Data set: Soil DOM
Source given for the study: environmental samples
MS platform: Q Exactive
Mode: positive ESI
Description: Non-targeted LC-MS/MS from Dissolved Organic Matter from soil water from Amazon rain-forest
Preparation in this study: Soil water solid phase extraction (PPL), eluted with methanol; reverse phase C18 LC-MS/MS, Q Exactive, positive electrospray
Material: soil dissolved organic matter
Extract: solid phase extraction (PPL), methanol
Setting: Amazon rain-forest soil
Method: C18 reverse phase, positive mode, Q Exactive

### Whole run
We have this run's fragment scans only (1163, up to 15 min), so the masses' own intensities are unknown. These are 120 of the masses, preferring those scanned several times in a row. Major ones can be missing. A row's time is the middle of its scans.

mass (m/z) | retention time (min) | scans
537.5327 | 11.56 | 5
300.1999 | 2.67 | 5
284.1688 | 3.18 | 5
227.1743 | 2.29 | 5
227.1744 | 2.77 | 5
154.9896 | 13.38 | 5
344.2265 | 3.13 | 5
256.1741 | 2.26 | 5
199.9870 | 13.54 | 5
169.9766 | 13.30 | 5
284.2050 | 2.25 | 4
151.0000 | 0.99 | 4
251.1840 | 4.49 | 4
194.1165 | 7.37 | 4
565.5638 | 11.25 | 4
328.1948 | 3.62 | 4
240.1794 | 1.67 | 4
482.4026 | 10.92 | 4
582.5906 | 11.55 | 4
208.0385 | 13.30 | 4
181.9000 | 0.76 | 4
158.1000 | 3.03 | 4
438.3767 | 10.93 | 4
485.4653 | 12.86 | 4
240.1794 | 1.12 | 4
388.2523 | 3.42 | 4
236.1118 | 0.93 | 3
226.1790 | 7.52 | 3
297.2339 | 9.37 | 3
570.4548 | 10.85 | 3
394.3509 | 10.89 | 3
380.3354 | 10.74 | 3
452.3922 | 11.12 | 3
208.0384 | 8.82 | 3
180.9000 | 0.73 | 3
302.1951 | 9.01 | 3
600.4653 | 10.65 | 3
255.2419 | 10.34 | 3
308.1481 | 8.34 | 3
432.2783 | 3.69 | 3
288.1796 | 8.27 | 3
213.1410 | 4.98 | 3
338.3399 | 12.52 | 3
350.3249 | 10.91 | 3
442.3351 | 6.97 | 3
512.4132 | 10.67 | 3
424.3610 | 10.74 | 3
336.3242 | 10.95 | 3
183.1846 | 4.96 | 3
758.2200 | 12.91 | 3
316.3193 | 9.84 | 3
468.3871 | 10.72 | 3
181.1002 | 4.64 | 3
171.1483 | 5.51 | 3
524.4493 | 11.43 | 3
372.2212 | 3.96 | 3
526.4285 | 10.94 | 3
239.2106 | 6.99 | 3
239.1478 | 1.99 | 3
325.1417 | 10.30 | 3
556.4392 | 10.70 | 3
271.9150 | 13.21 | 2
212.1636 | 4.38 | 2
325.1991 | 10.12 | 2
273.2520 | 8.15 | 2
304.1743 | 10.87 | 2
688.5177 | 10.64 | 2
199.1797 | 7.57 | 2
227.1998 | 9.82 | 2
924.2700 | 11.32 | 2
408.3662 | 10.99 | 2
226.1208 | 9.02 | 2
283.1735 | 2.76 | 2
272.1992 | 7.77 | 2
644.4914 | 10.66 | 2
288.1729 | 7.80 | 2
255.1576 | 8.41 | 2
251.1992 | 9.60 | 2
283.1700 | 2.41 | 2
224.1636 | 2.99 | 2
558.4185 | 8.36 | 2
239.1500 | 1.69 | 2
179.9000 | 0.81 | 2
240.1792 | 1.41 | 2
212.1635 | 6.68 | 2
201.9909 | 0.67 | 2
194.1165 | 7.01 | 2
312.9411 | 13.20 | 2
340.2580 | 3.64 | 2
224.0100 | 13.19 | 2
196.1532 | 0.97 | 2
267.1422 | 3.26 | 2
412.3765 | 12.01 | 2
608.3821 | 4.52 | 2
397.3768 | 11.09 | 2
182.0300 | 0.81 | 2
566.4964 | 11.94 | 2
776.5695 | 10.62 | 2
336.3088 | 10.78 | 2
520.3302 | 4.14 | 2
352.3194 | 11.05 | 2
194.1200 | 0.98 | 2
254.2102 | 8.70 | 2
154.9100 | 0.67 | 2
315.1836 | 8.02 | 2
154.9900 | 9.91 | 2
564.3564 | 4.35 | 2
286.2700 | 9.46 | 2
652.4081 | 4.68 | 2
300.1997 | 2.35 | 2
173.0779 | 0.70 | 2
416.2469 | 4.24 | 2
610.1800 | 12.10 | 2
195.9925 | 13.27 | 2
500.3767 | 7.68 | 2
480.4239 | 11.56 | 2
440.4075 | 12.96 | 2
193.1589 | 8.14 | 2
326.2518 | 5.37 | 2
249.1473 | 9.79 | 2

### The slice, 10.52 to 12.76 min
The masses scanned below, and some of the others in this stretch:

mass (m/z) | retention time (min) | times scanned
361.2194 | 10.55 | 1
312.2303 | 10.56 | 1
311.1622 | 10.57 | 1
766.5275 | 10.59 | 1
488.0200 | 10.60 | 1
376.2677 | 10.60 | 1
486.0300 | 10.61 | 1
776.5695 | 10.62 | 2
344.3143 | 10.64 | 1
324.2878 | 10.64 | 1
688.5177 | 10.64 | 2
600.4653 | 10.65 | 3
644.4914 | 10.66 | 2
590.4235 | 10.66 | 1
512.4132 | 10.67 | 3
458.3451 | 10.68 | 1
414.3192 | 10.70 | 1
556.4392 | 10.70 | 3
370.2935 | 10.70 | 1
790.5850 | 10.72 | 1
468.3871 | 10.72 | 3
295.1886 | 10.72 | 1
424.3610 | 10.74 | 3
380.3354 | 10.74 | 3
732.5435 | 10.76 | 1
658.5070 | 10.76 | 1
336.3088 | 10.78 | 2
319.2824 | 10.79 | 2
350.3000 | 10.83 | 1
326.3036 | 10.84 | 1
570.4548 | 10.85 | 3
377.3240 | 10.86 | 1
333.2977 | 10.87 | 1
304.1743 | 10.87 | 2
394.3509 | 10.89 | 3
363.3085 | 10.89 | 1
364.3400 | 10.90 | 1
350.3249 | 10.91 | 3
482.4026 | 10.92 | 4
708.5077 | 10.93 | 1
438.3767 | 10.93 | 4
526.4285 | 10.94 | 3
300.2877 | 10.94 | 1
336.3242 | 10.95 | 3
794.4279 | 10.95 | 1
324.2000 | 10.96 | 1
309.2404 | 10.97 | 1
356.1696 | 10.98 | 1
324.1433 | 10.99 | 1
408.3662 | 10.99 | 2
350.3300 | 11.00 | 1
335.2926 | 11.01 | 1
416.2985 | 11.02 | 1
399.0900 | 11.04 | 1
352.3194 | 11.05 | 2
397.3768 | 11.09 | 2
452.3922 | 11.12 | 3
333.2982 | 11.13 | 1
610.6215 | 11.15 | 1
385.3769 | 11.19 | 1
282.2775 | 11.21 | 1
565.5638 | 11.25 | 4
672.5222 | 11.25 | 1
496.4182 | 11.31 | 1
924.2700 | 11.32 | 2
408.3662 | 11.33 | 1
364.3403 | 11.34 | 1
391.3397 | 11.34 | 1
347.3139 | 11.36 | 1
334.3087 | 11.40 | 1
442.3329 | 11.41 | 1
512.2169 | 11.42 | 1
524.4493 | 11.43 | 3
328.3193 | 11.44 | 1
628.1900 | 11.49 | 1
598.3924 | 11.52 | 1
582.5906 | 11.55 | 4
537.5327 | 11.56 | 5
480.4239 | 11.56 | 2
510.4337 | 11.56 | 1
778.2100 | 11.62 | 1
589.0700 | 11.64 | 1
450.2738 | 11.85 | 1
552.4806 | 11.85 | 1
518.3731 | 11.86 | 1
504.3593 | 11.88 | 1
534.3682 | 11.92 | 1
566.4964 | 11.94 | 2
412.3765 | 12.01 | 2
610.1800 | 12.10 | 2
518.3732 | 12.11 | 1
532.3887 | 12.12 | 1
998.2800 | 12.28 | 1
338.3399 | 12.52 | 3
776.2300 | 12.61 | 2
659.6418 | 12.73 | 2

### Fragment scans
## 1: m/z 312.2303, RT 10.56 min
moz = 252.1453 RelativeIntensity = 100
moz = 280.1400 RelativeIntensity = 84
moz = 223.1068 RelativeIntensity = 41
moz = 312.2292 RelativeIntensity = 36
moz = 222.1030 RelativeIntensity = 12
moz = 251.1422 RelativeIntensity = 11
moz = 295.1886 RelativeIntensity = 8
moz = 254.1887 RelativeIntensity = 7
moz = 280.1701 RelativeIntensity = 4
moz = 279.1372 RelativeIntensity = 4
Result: Tentative composition C21H30NO+. Another ion of the same compound would help confirm this. Some main peaks are unassigned, so the spectrum may be mixed.

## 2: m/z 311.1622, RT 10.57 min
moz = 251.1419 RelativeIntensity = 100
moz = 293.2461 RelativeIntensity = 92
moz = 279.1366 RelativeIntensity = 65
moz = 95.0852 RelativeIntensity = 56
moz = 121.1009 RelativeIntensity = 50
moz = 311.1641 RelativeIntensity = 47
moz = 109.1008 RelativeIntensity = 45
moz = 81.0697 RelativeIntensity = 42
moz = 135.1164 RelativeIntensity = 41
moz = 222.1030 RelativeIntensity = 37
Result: The ion is C20H23O3+.
Fragment ions: 311.1641 C20H23O3+ precursor; 279.1366 C19H19O2+ (loss of CH4O); 251.1419 C18H19O+ (loss of C2H4O2); 222.1030 C16H14O+•; 135.1164 C10H15+; 121.1009 C9H13+; 109.1008 C8H13+; 95.0852 C7H11+; 81.0697 C6H9+

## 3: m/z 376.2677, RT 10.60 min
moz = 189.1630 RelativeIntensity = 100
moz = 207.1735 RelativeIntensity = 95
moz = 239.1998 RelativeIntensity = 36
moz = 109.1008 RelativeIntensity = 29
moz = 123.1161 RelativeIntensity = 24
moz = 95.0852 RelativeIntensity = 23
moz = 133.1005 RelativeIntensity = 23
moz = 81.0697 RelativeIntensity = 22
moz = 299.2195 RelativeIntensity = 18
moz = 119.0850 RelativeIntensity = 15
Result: C19H38NO6+; most likely C19H34O6 as [M+NH4]+. No structure assigned. Class: Fatty Acyls.
Fragment ions: 299.2195 C17H31O4+ (loss of C2H7NO2); 239.1998 C15H27O2+; 189.1630 C14H21+; 133.1005 C10H13+; 123.1161 C9H15+; 119.0850 C9H11+; 109.1008 C8H13+; 95.0852 C7H11+; 81.0697 C6H9+

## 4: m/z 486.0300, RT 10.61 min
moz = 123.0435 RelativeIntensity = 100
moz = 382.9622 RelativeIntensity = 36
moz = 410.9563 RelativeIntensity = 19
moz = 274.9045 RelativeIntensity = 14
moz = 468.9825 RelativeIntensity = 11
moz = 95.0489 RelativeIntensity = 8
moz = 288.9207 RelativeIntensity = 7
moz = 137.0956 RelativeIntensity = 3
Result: Low-mass fragments fit 123.0435 C7H7O2+, 95.0489 C6H7O+.

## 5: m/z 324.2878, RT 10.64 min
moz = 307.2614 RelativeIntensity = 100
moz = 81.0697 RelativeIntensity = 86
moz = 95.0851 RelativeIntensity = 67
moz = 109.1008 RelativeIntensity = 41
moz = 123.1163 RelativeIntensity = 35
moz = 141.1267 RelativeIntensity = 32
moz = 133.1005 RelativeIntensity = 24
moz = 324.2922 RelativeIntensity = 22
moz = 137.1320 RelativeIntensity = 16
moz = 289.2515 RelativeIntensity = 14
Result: The ion is C20H38NO2+.
Fragment ions: 324.2922 C20H38NO2+ precursor; 307.2614 C20H35O2+ (loss of NH3); 289.2515 C20H33O+ (loss of H2O + NH3); 141.1267 C9H17O+; 137.1320 C10H17+; 133.1005 C10H13+; 123.1163 C9H15+; 109.1008 C8H13+; 95.0851 C7H11+; 81.0697 C6H9+

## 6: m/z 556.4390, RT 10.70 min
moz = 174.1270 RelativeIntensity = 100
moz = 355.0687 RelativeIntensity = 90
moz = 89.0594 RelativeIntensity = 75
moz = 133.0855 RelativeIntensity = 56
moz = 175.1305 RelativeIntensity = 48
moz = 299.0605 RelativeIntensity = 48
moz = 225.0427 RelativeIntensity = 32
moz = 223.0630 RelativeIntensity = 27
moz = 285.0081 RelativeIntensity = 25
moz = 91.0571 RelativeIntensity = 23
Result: Tentative composition C28H62NO9+.

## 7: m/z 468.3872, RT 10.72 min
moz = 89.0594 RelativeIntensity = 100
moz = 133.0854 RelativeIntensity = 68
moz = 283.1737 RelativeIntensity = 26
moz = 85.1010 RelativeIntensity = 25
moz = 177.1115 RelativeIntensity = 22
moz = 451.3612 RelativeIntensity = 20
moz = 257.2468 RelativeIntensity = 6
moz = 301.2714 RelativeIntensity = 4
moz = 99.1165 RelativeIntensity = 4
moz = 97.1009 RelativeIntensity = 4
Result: C24H54NO7+; most likely C24H50O7 as [M+NH4]+. No structure assigned. Class: Organooxygen compounds.
Fragment ions: 451.3612 C24H51O7+ (loss of NH3); 283.1737 C12H27O7+; 257.2468 C16H33O2+; 99.1165 C7H15+; 97.1009 C7H13+; 85.1010 C6H13+
Structure candidates for C24H50O7 [M+NH4]+, most likely first: Hexaethylene glycol monododecyl ether, CCCCCCCCCCCCOCCOCCOCCOCCOCCOCCO (38%); CCCCCCCCCCC(C)OCCOCCOCCOCCOCCOCCO (in silico) (5%); none of these (57%)

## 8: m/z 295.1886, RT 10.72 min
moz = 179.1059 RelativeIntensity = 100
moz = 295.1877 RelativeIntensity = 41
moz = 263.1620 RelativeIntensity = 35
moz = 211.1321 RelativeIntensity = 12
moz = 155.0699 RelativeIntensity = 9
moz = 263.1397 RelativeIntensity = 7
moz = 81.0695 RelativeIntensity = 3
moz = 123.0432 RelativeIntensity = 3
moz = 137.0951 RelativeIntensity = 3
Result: C17H27O4+; most likely C17H26O4 as [M+H]+. No structure assigned.
Fragment ions: 295.1877 C17H27O4+ precursor; 263.1620 C16H23O3+ (loss of CH4O); 211.1321 C12H19O3+ (loss of C5H8O); 179.1059 C11H15O2+; 155.0699 C8H11O3+

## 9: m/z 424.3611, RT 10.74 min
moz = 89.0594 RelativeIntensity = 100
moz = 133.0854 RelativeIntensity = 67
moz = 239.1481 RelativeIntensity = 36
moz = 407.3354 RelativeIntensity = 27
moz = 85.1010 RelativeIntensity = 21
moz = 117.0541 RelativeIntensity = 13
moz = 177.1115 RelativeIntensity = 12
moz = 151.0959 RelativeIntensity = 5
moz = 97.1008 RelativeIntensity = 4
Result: [M+NH4]+ of C22H46O6; probably Laureth-5, CCCCCCCCCCCCOCCOCCOCCOCCOCCO or a near isomer. Class: Organooxygen compounds.
Fragment ions: 407.3354 C22H47O6+ (loss of NH3); 239.1481 C10H23O6+; 151.0959 C6H15O4+; 117.0541 C5H9O3+; 85.1010 C6H13+

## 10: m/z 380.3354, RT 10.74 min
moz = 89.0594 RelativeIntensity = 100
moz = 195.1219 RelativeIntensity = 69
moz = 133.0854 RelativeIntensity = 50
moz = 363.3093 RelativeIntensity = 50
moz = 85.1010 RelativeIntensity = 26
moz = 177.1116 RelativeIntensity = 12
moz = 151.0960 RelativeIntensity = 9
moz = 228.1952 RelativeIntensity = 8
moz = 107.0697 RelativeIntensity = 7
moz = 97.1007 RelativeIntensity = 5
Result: [M+NH4]+ of C20H42O5; probably 3,6,9,12-Tetraoxatetracosan-1-ol, CCCCCCCCCCCCOCCOCCOCCOCCO or a near isomer. Class: Organooxygen compounds.
Fragment ions: 363.3093 C20H43O5+ (loss of NH3); 195.1219 C8H19O5+; 151.0960 C6H15O4+; 107.0697 C4H11O3+; 97.1007 C7H13+; 85.1010 C6H13+

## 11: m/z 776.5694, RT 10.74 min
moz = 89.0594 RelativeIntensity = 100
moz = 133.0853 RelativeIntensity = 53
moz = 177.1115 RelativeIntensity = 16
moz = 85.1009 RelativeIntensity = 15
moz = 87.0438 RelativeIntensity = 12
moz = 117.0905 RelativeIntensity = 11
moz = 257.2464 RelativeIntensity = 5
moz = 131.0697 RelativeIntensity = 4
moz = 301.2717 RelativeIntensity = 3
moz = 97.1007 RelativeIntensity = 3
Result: C38H82NO14+; most likely C38H78O14 as [M+NH4]+. No structure assigned. Class: Organooxygen compounds.
Fragment ions: 257.2464 C16H33O2+; 177.1115 C8H17O4+; 133.0853 C6H13O3+; 117.0905 C6H13O2+; 89.0594 C4H9O2+; 87.0438 C4H7O2+; 85.1009 C6H13+

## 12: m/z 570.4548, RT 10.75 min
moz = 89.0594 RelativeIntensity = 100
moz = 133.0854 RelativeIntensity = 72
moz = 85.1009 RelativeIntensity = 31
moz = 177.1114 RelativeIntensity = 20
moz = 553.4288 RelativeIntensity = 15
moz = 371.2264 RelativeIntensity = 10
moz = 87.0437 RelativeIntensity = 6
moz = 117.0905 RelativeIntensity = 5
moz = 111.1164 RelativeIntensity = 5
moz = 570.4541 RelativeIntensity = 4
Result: C29H64NO9+; most likely C29H60O9 as [M+NH4]+. No structure assigned. Class: Organooxygen compounds.
Fragment ions: 570.4541 C29H64NO9+ precursor; 553.4288 C29H61O9+ (loss of NH3); 371.2264 C16H35O9+; 177.1114 C8H17O4+; 133.0854 C6H13O3+; 117.0905 C6H13O2+; 111.1164 C8H15+; 89.0594 C4H9O2+; 87.0437 C4H7O2+; 85.1009 C6H13+
Structure candidates for C29H60O9 [M+NH4]+, most likely first: CCCCCCCCCCCCCOCCOCCOCCOCCOCCOCCOCCOCCO (24%); CCCCCCCCCCCCOCCOCCOCCOCCOCCOCCOCCOCCOC (4%); CC(C)CCCCCCCCCCOCCOCCOCCOCCOCCOCCOCCOCCO (3%); none of these (69%)

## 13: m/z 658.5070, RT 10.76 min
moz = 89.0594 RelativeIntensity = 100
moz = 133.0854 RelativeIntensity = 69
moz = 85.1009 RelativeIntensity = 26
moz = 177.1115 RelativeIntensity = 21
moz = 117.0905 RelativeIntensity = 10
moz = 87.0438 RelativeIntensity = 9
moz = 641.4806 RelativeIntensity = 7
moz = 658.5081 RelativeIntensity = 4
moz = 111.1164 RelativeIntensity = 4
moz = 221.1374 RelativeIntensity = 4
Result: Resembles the [M+NH4]+ spectrum of Polidocanol (CCCCCCCCCCCCOCCOCCOCCOCCOCCOCCOCCOCCOCCO, m/z 600.4681); the precursor differs by +C3H6O. (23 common, 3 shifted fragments) So [M+NH4]+ of C33H68O11. The link is tentative.
Fragment ions: 658.5081 C33H72NO11+ precursor; 641.4806 C33H69O11+ (loss of NH3); 221.1374 C10H21O5+; 177.1115 C8H17O4+; 133.0854 C6H13O3+; 117.0905 C6H13O2+; 111.1164 C8H15+; 89.0594 C4H9O2+; 87.0438 C4H7O2+; 85.1009 C6H13+

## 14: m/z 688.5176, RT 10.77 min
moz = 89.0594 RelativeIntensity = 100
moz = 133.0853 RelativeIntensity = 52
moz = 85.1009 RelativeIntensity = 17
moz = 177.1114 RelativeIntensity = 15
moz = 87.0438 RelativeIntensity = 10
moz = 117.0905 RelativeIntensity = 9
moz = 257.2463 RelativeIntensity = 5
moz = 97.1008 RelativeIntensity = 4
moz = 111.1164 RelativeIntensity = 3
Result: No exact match. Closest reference: Polidocanol, CCCCCCCCCCCCOCCOCCOCCOCCOCCOCCOCCOCCOCCO ([M+NH4]+ 600.4681), shifted by +88.0524 (+C4H8O2). 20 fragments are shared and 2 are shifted. Likely C34H70O12, observed as [M+NH4]+. Treat the relationship as a lead only.
Fragment ions: 257.2463 C16H33O2+; 177.1114 C8H17O4+; 133.0853 C6H13O3+; 117.0905 C6H13O2+; 111.1164 C8H15+; 97.1008 C7H13+; 89.0594 C4H9O2+; 87.0438 C4H7O2+; 85.1009 C6H13+

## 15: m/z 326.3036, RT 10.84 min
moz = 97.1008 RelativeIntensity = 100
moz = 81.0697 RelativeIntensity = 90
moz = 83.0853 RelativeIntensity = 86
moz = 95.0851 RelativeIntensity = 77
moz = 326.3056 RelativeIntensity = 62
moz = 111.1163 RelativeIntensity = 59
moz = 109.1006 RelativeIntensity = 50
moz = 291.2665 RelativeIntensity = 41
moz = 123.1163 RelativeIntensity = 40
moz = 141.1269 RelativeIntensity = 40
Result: The ion is C20H40NO2+.
Fragment ions: 326.3056 C20H40NO2+ precursor; 291.2665 C20H35O+ (loss of H2O + NH3); 141.1269 C9H17O+; 123.1163 C9H15+; 111.1163 C8H15+; 109.1006 C8H13+; 97.1008 C7H13+; 95.0851 C7H11+; 83.0853 C6H11+; 81.0697 C6H9+

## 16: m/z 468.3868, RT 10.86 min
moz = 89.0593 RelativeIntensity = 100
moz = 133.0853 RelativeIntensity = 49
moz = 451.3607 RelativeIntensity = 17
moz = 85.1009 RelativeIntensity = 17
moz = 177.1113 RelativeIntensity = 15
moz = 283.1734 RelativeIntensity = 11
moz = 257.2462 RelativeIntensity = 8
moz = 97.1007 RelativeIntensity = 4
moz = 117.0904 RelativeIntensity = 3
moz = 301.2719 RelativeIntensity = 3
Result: C24H54NO7+; most likely C24H50O7 as [M+NH4]+. No structure assigned. Class: Organooxygen compounds.
Fragment ions: 451.3607 C24H51O7+ (loss of NH3); 283.1734 C12H27O7+; 257.2462 C16H33O2+; 85.1009 C6H13+
Structure candidates for C24H50O7 [M+NH4]+, most likely first: Hexaethylene glycol monododecyl ether, CCCCCCCCCCCCOCCOCCOCCOCCOCCOCCO (38%); CCCCCCCCCCC(C)OCCOCCOCCOCCOCCOCCO (in silico) (5%); none of these (57%)

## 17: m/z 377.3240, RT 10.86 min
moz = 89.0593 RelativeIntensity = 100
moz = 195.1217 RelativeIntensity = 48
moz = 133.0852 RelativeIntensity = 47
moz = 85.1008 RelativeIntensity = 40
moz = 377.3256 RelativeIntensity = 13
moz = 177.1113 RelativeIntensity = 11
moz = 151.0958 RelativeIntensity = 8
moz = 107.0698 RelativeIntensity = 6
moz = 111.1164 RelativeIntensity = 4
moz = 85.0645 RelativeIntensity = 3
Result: The ion is C21H45O5+. Class: Organooxygen compounds.
Fragment ions: 377.3256 C21H45O5+ precursor; 195.1217 C8H19O5+; 151.0958 C6H15O4+; 107.0698 C4H11O3+; 85.1008 C6H13+

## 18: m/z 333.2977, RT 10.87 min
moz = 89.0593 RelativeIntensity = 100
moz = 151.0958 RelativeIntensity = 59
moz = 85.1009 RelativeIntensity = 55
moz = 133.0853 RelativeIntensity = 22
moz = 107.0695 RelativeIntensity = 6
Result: The ion is C19H41O4+. Class: Organooxygen compounds.
Fragment ions: 151.0958 C6H15O4+; 107.0695 C4H11O3+; 85.1009 C6H13+

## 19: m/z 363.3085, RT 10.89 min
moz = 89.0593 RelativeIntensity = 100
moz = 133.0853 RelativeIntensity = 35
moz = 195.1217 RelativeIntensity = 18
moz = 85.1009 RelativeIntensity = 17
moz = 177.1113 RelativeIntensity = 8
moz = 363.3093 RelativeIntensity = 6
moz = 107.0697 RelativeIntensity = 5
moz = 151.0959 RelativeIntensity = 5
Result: The ion is C20H43O5+. Class: Organooxygen compounds.
Fragment ions: 363.3093 C20H43O5+ precursor; 195.1217 C8H19O5+; 151.0959 C6H15O4+; 107.0697 C4H11O3+; 85.1009 C6H13+

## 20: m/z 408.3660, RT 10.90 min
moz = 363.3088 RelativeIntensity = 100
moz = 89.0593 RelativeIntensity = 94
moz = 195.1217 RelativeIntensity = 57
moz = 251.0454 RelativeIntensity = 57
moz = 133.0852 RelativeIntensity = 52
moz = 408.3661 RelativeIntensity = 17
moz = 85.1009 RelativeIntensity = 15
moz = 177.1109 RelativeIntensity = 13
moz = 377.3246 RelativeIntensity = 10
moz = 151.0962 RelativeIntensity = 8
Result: C22H50NO5+; most likely C22H46O5 as [M+NH4]+. No structure assigned.
Fragment ions: 408.3661 C22H50NO5+ precursor; 377.3246 C21H45O5+ (loss of CH5N); 363.3088 C20H43O5+ (loss of C2H7N); 195.1217 C8H19O5+; 151.0962 C6H15O4+; 85.1009 C6H13+
Structure candidates for C22H46O5 [M+NH4]+, most likely first: 2-[2-[2-(2-tetradecoxyethoxy)ethoxy]ethoxy]ethanol, CCCCCCCCCCCCCCOCCOCCOCCOCCO (23%); none of these (77%)

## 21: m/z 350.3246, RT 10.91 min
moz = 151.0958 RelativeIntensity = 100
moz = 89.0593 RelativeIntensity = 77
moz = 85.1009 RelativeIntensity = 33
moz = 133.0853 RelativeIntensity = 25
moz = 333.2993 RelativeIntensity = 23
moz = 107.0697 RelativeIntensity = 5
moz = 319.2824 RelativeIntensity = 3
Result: Tentatively 2-[2-(2-tridecoxyethoxy)ethoxy]ethanol, CCCCCCCCCCCCCOCCOCCOCCO or a related isomer (C19H40O4, [M+NH4]+). Class: Organooxygen compounds.
Fragment ions: 333.2993 C19H41O4+ (loss of NH3); 151.0958 C6H15O4+; 107.0697 C4H11O3+; 85.1009 C6H13+

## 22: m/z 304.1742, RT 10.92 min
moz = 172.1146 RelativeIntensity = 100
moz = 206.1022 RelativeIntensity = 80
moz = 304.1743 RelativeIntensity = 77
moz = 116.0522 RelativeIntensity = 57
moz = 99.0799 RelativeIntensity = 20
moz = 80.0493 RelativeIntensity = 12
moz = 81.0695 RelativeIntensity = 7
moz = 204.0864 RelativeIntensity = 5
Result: Tentative composition C14H26NO6+. This spectrum alone may not be enough to confirm it.

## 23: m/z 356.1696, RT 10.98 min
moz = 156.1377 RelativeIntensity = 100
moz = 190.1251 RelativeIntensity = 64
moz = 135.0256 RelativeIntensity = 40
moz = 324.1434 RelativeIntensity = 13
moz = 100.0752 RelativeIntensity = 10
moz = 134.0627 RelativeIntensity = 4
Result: Best formula C18H29NO2S2 as [M+H]+; not identified further.
Fragment ions: 324.1434 C17H26NOS2+ (loss of CH4O); 190.1251 C9H20NOS+; 156.1377 C9H18NO+; 135.0256 C8H7S+; 134.0627 C5H12NOS+; 100.0752 C5H10NO+

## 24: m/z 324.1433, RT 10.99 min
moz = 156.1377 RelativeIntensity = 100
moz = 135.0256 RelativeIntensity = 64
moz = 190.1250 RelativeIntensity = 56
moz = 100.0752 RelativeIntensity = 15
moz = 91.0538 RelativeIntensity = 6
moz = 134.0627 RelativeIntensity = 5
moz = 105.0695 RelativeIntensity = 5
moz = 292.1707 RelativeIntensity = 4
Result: Formula C17H25NOS2 ([M+H]+), rings plus double bonds: 6. No structure assigned.
Fragment ions: 190.1250 C9H20NOS+; 156.1377 C9H18NO+; 135.0256 C8H7S+; 134.0627 C5H12NOS+; 105.0695 C8H9+; 100.0752 C5H10NO+; 91.0538 C7H7+

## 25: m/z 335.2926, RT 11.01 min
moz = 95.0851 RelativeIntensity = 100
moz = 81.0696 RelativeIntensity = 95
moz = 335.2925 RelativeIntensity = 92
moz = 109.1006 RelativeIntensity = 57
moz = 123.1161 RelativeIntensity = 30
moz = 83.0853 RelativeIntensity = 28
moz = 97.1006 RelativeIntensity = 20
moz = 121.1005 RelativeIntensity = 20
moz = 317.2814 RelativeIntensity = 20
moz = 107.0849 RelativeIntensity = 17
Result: The ion is C22H39O2+.
Fragment ions: 335.2925 C22H39O2+ precursor; 317.2814 C22H37O+ (loss of H2O); 123.1161 C9H15+; 121.1005 C9H13+; 109.1006 C8H13+; 107.0849 C8H11+; 97.1006 C7H13+; 95.0851 C7H11+; 83.0853 C6H11+; 81.0696 C6H9+

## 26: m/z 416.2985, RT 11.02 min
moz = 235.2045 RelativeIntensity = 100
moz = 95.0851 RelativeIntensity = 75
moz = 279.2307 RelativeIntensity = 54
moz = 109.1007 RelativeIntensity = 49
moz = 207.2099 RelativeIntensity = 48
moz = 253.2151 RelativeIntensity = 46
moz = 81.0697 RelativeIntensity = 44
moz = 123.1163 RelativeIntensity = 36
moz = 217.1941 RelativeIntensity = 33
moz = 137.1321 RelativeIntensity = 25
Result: C22H42NO6+; most likely C22H38O6 as [M+NH4]+. No structure assigned.
Fragment ions: 279.2307 C18H31O2+; 253.2151 C16H29O2+; 235.2045 C16H27O+; 217.1941 C16H25+; 207.2099 C15H27+; 137.1321 C10H17+; 123.1163 C9H15+; 109.1007 C8H13+; 95.0851 C7H11+; 81.0697 C6H9+

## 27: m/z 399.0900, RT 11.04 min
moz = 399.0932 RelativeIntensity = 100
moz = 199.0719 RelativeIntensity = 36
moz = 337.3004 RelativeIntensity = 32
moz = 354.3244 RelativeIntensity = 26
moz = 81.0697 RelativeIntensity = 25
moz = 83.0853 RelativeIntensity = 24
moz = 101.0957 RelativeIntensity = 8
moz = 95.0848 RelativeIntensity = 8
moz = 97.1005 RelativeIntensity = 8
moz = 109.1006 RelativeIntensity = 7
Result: Low-mass fragments fit 109.1006 C8H13+, 101.0957 C6H13O+, 97.1005 C7H13+, 95.0848 C7H11+, 83.0853 C6H11+, 81.0697 C6H9+.

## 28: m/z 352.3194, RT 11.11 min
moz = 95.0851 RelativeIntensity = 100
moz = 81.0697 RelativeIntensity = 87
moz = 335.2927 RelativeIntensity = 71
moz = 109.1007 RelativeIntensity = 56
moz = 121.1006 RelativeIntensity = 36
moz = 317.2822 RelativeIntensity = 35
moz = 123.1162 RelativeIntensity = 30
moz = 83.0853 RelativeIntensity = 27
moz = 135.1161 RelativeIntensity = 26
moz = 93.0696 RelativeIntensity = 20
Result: C22H42NO2+; most likely C22H38O2 as [M+NH4]+. No structure assigned.
Fragment ions: 335.2927 C22H39O2+ (loss of NH3); 317.2822 C22H37O+ (loss of H2O + NH3); 135.1161 C10H15+; 123.1162 C9H15+; 121.1006 C9H13+; 109.1007 C8H13+; 95.0851 C7H11+; 93.0696 C7H9+; 83.0853 C6H11+; 81.0697 C6H9+

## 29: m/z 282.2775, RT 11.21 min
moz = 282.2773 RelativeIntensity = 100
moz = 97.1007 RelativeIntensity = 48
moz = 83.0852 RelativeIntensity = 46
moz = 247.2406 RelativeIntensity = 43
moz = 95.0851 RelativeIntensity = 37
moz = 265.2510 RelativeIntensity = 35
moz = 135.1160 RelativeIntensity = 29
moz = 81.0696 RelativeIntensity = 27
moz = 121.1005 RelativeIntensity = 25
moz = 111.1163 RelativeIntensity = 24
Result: The ion is C18H36NO+. Class: Fatty Acyls. Possibly formed in the source.
Fragment ions: 282.2773 C18H36NO+ precursor; 265.2510 C18H33O+ (loss of NH3); 247.2406 C18H31+ (loss of H2O + NH3); 135.1160 C10H15+; 121.1005 C9H13+; 111.1163 C8H15+; 97.1007 C7H13+; 95.0851 C7H11+; 83.0852 C6H11+; 81.0696 C6H9+

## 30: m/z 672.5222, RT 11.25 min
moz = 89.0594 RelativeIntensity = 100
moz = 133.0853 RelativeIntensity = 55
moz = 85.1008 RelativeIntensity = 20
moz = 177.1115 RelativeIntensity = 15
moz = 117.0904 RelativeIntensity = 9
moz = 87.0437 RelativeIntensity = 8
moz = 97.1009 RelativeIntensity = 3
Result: C34H74NO11+; most likely C34H70O11 as [M+NH4]+. No structure assigned. Class: Organooxygen compounds.
Fragment ions: 177.1115 C8H17O4+; 133.0853 C6H13O3+; 117.0904 C6H13O2+; 89.0594 C4H9O2+; 87.0437 C4H7O2+; 85.1008 C6H13+
Structure candidates for C34H70O11 [M+NH4]+, most likely first: CCCCCCCCCCCCCCOCCOCCOCCOCCOCCOCCOCCOCCOCCOCCO (50%); none of these (50%)

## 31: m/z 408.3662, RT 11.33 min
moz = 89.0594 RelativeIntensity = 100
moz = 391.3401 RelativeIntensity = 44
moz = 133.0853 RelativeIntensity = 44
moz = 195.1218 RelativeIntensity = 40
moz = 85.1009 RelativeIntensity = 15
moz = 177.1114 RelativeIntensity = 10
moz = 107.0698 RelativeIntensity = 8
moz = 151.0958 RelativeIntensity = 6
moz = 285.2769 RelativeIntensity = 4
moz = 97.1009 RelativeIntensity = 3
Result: Tentatively 2-[2-[2-(2-tetradecoxyethoxy)ethoxy]ethoxy]ethanol, CCCCCCCCCCCCCCOCCOCCOCCOCCO or a related isomer (C22H46O5, [M+NH4]+). Class: Organooxygen compounds.
Fragment ions: 391.3401 C22H47O5+ (loss of NH3); 195.1218 C8H19O5+; 151.0958 C6H15O4+; 107.0698 C4H11O3+; 85.1009 C6H13+

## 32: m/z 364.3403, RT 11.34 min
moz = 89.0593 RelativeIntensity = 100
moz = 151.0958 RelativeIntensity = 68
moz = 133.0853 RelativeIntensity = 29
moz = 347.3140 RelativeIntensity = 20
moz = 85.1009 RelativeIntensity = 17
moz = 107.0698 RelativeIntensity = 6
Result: Tentatively 2-[2-(2-tetradecoxyethoxy)ethoxy]ethanol, CCCCCCCCCCCCCCOCCOCCOCCO or a related isomer (C20H42O4, [M+NH4]+). Class: Organooxygen compounds.
Fragment ions: 347.3140 C20H43O4+ (loss of NH3); 151.0958 C6H15O4+; 107.0698 C4H11O3+; 85.1009 C6H13+

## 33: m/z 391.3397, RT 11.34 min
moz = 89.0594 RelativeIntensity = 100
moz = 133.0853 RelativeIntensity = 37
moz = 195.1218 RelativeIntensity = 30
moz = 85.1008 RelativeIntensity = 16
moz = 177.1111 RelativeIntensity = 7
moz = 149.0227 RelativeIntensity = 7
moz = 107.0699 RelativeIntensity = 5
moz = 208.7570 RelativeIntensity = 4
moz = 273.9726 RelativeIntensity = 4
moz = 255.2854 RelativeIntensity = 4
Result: Comes out with scan 31, and together they fit one molecule, C22H46O5, as [M+NH4]+ there and [M+H]+ here. The ion is then C22H47O5+.
Fragment ions: 195.1218 C8H19O5+; 107.0699 C4H11O3+; 85.1008 C6H13+

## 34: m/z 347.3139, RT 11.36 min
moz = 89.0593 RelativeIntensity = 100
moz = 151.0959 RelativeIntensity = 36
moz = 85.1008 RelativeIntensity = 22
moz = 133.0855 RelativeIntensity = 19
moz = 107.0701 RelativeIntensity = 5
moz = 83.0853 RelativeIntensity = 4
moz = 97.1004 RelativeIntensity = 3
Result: Elutes with scan 32, and the two masses fit one molecule, C20H42O4, as [M+NH4]+ there and [M+H]+ here. So this ion is probably C20H43O4+.
Fragment ions: 151.0959 C6H15O4+; 107.0701 C4H11O3+; 85.1008 C6H13+; 83.0853 C6H11+

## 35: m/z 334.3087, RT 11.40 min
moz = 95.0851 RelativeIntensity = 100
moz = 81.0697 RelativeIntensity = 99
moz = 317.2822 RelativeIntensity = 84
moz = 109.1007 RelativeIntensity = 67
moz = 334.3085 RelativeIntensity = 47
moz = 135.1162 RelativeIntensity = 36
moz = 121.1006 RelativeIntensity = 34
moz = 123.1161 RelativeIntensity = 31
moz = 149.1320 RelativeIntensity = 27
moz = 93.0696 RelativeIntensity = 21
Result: The ion is C22H40NO+.
Fragment ions: 334.3085 C22H40NO+ precursor; 317.2822 C22H37O+ (loss of NH3); 149.1320 C11H17+; 135.1162 C10H15+; 123.1161 C9H15+; 121.1006 C9H13+; 109.1007 C8H13+; 95.0851 C7H11+; 93.0696 C7H9+; 81.0697 C6H9+

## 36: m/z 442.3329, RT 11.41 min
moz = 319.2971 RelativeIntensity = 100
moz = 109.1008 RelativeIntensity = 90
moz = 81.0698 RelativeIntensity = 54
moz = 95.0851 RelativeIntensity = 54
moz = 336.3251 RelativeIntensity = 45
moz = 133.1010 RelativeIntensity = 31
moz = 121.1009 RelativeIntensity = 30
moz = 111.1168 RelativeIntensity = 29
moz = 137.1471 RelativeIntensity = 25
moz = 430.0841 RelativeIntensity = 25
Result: Tentative composition C25H48NO3S+.
Fragment ions: 336.3251 C22H42NO+; 319.2971 C22H39O+; 133.1010 C10H13+; 121.1009 C9H13+; 111.1168 C8H15+; 109.1008 C8H13+; 95.0851 C7H11+; 81.0698 C6H9+

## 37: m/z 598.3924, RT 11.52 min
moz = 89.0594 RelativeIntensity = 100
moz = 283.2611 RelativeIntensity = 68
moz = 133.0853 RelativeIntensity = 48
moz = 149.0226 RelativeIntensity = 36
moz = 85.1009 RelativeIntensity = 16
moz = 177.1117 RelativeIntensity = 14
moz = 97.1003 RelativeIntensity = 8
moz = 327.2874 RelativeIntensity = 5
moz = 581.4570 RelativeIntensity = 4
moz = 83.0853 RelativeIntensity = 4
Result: Tentative composition C32H56NO9+.
Fragment ions: 327.2874 C20H39O3+; 283.2611 C18H35O2+; 149.0226 C8H5O3+; 97.1003 C7H13+; 85.1009 C6H13+

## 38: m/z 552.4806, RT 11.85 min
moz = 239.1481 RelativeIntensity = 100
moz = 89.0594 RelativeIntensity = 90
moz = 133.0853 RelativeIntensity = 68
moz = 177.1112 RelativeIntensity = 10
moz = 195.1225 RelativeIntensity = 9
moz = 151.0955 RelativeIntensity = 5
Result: Tentative composition C30H66NO7+.
Fragment ions: 239.1481 C10H23O6+; 195.1225 C8H19O5+; 151.0955 C6H15O4+
Structure candidates for C30H62O7 [M+NH4]+, most likely first: CCCCCCCCCCCCCCCCCCOCCOCCOCCOCCOCCOCCO (25%); CCCCCCCCCCCCCCCCCCC(O)COCCOCCOCCOCCOCCO (16%); none of these (59%)

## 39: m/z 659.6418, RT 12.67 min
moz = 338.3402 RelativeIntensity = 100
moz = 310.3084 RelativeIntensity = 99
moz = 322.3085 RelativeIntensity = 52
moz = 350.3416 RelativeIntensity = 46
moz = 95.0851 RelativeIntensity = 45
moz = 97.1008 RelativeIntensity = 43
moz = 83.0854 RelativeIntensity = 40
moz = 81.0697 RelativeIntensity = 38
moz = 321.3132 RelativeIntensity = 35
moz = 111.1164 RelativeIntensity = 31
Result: Tentative composition C43H83N2O2+.
Fragment ions: 338.3402 C22H44NO+; 322.3085 C21H40NO+; 321.3132 C22H41O+; 310.3084 C20H40NO+; 111.1164 C8H15+; 97.1008 C7H13+; 95.0851 C7H11+; 83.0854 C6H11+; 81.0697 C6H9+

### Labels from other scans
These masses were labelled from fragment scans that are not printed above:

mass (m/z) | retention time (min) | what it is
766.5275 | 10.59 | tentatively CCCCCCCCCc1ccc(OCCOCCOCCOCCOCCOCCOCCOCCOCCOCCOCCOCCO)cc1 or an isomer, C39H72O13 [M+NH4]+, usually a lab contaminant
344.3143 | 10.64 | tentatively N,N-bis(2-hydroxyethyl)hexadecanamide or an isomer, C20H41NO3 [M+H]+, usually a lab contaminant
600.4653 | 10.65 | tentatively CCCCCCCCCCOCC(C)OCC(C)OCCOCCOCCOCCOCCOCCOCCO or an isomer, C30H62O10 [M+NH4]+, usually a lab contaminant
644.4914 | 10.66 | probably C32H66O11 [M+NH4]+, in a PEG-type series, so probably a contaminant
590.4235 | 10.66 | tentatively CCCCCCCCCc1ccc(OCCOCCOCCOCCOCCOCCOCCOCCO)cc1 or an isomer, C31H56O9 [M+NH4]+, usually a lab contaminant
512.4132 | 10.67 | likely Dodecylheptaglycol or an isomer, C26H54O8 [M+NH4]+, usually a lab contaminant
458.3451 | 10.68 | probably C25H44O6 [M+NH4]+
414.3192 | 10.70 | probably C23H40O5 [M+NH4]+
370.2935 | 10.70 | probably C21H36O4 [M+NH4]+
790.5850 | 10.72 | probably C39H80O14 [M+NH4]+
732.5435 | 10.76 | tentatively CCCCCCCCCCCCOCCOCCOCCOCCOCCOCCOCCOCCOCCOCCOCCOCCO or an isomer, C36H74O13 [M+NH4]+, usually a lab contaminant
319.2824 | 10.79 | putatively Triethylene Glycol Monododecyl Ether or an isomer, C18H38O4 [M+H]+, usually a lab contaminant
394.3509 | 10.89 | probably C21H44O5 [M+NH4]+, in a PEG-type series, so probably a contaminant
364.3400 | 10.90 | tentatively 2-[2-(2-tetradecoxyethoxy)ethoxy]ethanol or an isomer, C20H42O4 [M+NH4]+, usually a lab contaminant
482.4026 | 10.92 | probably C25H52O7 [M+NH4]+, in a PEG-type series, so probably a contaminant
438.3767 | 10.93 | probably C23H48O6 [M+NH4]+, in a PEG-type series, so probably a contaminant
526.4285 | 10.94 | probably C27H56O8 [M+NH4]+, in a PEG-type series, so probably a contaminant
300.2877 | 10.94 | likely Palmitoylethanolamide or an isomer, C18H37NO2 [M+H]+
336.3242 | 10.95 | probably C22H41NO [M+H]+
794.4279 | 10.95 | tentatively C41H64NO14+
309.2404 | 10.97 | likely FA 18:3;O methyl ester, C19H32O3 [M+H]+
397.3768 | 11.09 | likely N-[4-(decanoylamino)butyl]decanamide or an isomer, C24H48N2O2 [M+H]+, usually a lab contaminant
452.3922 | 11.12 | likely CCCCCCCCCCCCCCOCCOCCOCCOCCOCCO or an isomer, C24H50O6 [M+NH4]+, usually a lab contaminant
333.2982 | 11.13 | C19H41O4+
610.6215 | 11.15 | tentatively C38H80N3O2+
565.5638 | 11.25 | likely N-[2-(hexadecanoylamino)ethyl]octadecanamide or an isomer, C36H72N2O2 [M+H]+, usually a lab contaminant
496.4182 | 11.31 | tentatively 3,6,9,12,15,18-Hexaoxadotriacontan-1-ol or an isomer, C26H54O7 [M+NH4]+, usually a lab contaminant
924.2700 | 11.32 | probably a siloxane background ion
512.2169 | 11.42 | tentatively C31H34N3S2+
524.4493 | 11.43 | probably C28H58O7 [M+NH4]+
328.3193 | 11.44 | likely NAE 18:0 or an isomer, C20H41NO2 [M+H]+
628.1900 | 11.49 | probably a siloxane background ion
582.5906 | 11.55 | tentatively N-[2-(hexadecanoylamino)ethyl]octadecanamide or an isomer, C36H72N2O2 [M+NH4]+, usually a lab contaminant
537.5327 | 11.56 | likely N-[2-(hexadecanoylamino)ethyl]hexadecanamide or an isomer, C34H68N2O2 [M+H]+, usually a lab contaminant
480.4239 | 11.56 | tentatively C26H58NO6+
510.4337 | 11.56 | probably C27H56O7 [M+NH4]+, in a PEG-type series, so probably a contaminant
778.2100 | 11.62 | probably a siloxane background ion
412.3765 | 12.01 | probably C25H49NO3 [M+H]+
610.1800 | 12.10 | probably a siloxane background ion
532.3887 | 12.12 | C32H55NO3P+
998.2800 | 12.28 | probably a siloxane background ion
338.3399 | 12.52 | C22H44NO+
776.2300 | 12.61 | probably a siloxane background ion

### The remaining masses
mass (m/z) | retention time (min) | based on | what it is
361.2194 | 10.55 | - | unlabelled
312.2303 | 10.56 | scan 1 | tentatively C21H30NO+ (the spectrum may be mixed)
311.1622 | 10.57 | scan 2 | C20H23O3+
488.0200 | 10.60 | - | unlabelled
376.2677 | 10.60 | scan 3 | probably C19H34O6 [M+NH4]+
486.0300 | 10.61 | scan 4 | unlabelled
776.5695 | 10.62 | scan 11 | probably C38H78O14 [M+NH4]+, in a PEG-type series, so probably a contaminant
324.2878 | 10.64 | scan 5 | C20H38NO2+
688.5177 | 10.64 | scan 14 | probably C34H70O12 [M+NH4]+, in a PEG-type series, so probably a contaminant
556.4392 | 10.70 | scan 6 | tentatively C28H62NO9+, in a PEG-type series, so probably a contaminant
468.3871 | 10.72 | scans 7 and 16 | probably C24H50O7 [M+NH4]+, in a PEG-type series, so probably a contaminant
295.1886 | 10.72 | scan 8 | probably C17H26O4 [M+H]+
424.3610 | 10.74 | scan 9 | likely Laureth-5 or an isomer, C22H46O6 [M+NH4]+, usually a lab contaminant
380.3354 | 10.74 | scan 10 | likely 3,6,9,12-Tetraoxatetracosan-1-ol or an isomer, C20H42O5 [M+NH4]+, usually a lab contaminant
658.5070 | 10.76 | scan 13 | probably C33H68O11 [M+NH4]+
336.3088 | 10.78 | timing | probably [M+NH4]+ of the molecule that gives 319.2824 (putatively Triethylene Glycol Monododecyl Ether or an isomer), usually a lab contaminant
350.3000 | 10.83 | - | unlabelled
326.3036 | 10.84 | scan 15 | C20H40NO2+
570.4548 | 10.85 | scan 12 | probably C29H60O9 [M+NH4]+, in a PEG-type series, so probably a contaminant
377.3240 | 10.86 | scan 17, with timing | probably [M+H]+ of the molecule that gives 394.3509 (C21H44O5), in a PEG-type series, so probably a contaminant
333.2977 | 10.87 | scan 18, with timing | probably [M+H]+ of the molecule that gives 350.3249 (tentatively 2-[2-(2-tridecoxyethoxy)ethoxy]ethanol or an isomer), usually a lab contaminant
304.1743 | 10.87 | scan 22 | tentatively C14H26NO6+
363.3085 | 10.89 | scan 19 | C20H43O5+
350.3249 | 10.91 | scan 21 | tentatively 2-[2-(2-tridecoxyethoxy)ethoxy]ethanol or an isomer, C19H40O4 [M+NH4]+, usually a lab contaminant
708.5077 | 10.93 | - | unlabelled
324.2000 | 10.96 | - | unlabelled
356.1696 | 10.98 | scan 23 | probably C18H29NO2S2 [M+H]+
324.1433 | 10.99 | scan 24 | probably C17H25NOS2 [M+H]+
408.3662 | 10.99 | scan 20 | probably C22H46O5 [M+NH4]+, in a PEG-type series, so probably a contaminant
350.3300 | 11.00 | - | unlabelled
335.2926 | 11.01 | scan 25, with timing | probably [M+H]+ of the molecule that gives 352.3194 (C22H38O2)
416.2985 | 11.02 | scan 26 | probably C22H38O6 [M+NH4]+
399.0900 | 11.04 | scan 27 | unlabelled
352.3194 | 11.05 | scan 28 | probably C22H38O2 [M+NH4]+
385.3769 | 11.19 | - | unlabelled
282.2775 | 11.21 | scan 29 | C18H36NO+
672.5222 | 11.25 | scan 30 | probably C34H70O11 [M+NH4]+, in a PEG-type series, so probably a contaminant
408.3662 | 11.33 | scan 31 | tentatively 2-[2-[2-(2-tetradecoxyethoxy)ethoxy]ethoxy]ethanol or an isomer, C22H46O5 [M+NH4]+, usually a lab contaminant
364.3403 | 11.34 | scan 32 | tentatively 2-[2-(2-tetradecoxyethoxy)ethoxy]ethanol or an isomer, C20H42O4 [M+NH4]+, usually a lab contaminant
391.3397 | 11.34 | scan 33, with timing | probably [M+H]+ of the molecule that gives 408.3662 (C22H46O5), usually a lab contaminant
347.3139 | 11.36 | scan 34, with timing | probably [M+H]+ of the molecule that gives 364.3403 (tentatively 2-[2-(2-tetradecoxyethoxy)ethoxy]ethanol or an isomer), usually a lab contaminant
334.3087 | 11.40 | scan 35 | C22H40NO+
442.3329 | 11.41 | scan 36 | tentatively C25H48NO3S+
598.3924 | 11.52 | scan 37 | tentatively C32H56NO9+
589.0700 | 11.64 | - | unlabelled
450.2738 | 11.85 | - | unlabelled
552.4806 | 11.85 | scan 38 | tentatively C30H66NO7+
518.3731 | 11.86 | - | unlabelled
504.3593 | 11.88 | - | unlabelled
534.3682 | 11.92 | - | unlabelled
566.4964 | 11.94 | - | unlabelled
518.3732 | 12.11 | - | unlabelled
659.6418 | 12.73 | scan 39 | tentatively C43H83N2O2+

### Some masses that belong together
- At 10.79 min, 2 masses probably come from one molecule, putatively Triethylene Glycol Monododecyl Ether or an isomer (C18H38O4), usually a lab contaminant: 319.2824 [M+H]+ and 336.3088 [M+NH4]+.
- At 10.89 min, 2 masses probably come from one molecule, C21H44O5, in a PEG-type series, so probably a contaminant: 394.3509 [M+NH4]+ and 377.3240 [M+H]+.
- At 10.91 min, 2 masses probably come from one molecule, tentatively 2-[2-(2-tridecoxyethoxy)ethoxy]ethanol or an isomer (C19H40O4), usually a lab contaminant: 350.3249 [M+NH4]+ and 333.2977 [M+H]+.
- At 11.05 min, 2 masses probably come from one molecule, C22H38O2: 352.3194 [M+NH4]+ and 335.2926 [M+H]+.
- At 11.33 min, 2 masses probably come from one molecule, tentatively 2-[2-[2-(2-tetradecoxyethoxy)ethoxy]ethoxy]ethanol or an isomer (C22H46O5), usually a lab contaminant: 408.3662 [M+NH4]+ and 391.3397 [M+H]+.
- At 11.34 min, 2 masses probably come from one molecule, tentatively 2-[2-(2-tetradecoxyethoxy)ethoxy]ethanol or an isomer (C20H42O4), usually a lab contaminant: 364.3403 [M+NH4]+ and 347.3139 [M+H]+.